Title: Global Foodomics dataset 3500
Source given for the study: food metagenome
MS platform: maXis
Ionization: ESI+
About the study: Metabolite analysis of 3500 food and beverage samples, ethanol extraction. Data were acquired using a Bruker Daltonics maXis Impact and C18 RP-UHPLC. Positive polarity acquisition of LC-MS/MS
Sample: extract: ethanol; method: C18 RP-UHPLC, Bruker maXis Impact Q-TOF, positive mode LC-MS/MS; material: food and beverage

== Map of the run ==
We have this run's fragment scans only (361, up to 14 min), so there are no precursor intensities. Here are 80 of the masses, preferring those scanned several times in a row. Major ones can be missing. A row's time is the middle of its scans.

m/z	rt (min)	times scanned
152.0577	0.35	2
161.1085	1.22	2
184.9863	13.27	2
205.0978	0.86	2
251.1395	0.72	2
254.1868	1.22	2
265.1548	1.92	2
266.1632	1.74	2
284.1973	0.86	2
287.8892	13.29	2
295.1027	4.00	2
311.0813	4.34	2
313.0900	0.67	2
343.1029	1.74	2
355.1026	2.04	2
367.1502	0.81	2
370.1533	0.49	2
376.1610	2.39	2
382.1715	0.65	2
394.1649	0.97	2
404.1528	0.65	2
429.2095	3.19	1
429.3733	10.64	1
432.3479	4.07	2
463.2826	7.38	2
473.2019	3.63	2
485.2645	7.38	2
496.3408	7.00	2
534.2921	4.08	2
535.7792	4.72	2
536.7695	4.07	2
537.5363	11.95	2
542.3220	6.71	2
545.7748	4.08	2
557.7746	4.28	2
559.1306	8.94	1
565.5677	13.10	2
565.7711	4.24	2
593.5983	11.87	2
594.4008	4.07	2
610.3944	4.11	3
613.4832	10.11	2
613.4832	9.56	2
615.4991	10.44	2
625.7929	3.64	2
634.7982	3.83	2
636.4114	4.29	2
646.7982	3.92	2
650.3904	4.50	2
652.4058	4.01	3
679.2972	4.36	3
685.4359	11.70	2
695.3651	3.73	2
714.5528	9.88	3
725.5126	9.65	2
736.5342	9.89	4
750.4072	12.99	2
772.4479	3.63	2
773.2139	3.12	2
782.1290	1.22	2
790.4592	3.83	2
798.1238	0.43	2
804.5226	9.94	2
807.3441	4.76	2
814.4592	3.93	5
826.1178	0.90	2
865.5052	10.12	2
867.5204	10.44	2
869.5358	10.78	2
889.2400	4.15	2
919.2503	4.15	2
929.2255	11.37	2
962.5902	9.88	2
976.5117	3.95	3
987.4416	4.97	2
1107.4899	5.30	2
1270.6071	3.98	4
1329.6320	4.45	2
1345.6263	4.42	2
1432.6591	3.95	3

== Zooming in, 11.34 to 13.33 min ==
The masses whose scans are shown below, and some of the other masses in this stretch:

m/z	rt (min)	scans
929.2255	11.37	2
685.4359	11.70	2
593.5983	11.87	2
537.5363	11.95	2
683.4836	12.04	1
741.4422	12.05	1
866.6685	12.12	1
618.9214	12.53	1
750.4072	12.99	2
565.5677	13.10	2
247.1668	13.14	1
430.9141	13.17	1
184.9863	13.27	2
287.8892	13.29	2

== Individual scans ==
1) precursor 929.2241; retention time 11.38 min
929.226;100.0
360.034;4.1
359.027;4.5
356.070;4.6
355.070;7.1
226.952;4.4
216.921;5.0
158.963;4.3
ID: Reads as siloxane background ion. A better scan would help confirm this. Confidence 0.93.

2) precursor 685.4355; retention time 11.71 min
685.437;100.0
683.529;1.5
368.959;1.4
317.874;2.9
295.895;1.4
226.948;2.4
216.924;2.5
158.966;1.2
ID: The ion is C42H63NaO4P+. This ion alone may not settle the call.

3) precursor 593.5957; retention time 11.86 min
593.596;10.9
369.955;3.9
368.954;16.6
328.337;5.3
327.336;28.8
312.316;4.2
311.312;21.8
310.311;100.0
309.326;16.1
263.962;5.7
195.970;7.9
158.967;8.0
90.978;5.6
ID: Likely CCCCCCCCCCCCCCCCCC(=O)NCCNC(=O)CCCCCCCCCCCCCCCCC or a close isomer (C38H76N2O2, [M+H]+). Confidence 0.74. Likely class: Fatty Acyls.
Assigned peaks:
- 593.596 C38H77N2O2+ (precursor)
- 327.336 C20H43N2O+
- 310.311 C20H40NO+
- 309.326 C20H41N2+

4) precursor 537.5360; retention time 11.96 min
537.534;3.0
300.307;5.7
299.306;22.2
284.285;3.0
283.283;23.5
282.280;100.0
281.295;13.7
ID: Tentatively N-[2-(hexadecanoylamino)ethyl]hexadecanamide, CCCCCCCCCCCCCCCC(=O)NCCNC(=O)CCCCCCCCCCCCCCC or a related isomer (C34H68N2O2, [M+H]+). Confidence 0.68. Likely class: Fatty Acyls.
Assigned peaks:
- 537.534 C34H69N2O2+ (precursor)
- 299.306 C18H39N2O+
- 282.280 C18H36NO+
- 281.295 C18H37N2+

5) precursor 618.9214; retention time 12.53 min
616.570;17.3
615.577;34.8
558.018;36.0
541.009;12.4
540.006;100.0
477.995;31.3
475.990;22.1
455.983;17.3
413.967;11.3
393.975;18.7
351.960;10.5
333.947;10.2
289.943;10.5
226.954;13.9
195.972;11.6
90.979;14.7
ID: Reads as inorganic or metal-containing ion. A better scan would help confirm this. Confidence 0.78.

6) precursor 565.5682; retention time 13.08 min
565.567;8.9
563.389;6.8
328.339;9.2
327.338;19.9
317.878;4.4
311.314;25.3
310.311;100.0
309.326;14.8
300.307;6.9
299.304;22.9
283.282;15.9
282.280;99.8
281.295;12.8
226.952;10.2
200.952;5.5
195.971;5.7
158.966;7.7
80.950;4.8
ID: Likely N-[2-(hexadecanoylamino)ethyl]octadecanamide, CCCCCCCCCCCCCCCCCC(=O)NCCNC(=O)CCCCCCCCCCCCCCC or a close isomer (C36H72N2O2, [M+H]+). Confidence 0.71. Likely class: Fatty Acyls. A better scan would help confirm this.
Assigned peaks:
- 565.567 C36H73N2O2+ (precursor)
- 327.338 C20H43N2O+
- 310.311 C20H40NO+
- 309.326 C20H41N2+
- 282.280 C18H36NO+
- 281.295 C18H37N2+

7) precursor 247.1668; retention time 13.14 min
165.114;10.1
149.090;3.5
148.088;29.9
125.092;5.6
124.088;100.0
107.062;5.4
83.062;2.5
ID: Ion formula probably C12H19N6+. Confidence 0.74.
Assigned peaks:
- 165.114 C8H13N4+ (C4H6N2 lost)
- 148.088 C8H10N3+ (C4H9N3 lost)
- 124.088 C6H10N3+

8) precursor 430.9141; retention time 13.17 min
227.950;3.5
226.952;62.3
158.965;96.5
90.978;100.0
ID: Reads as salt cluster ion. Confidence 0.80.

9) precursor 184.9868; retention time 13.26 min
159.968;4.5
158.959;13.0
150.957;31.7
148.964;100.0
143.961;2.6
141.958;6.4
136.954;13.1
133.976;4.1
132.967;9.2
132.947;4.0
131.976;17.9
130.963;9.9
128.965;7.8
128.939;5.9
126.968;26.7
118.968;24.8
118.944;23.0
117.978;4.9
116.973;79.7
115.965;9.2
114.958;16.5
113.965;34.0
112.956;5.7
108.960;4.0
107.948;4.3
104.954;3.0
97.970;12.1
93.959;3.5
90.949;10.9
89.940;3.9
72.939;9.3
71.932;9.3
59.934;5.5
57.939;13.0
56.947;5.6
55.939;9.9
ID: Reads as inorganic or metal-containing ion. Confidence 0.80.

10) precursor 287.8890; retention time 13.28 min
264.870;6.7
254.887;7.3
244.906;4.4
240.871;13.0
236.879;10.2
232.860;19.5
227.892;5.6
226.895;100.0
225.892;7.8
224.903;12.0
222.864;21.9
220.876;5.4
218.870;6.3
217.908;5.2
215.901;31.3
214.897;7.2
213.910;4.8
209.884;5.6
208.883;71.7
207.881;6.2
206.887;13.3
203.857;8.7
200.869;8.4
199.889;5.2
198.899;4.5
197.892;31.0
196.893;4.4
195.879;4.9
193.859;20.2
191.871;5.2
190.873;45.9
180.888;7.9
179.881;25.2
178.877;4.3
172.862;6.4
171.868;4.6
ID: Reads as inorganic or metal-containing ion. Confidence 0.80.

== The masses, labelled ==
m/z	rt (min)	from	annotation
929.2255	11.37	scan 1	probably a siloxane background ion
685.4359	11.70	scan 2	probably C42H63NaO4P+
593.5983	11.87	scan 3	likely CCCCCCCCCCCCCCCCCC(=O)NCCNC(=O)CCCCCCCCCCCCCCCCC or an isomer, C38H76N2O2 [M+H]+, usually a lab contaminant
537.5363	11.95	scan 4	tentatively N-[2-(hexadecanoylamino)ethyl]hexadecanamide or an isomer, C34H68N2O2 [M+H]+, usually a lab contaminant
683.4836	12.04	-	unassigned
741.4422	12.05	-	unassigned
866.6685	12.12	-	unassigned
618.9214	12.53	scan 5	probably an inorganic or metal-containing ion
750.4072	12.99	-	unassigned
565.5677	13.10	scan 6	likely N-[2-(hexadecanoylamino)ethyl]octadecanamide or an isomer, C36H72N2O2 [M+H]+, usually a lab contaminant
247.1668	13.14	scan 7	tentatively C12H19N6+
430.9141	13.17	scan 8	probably a salt cluster ion
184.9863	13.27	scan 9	probably an inorganic or metal-containing ion
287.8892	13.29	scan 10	probably an inorganic or metal-containing ion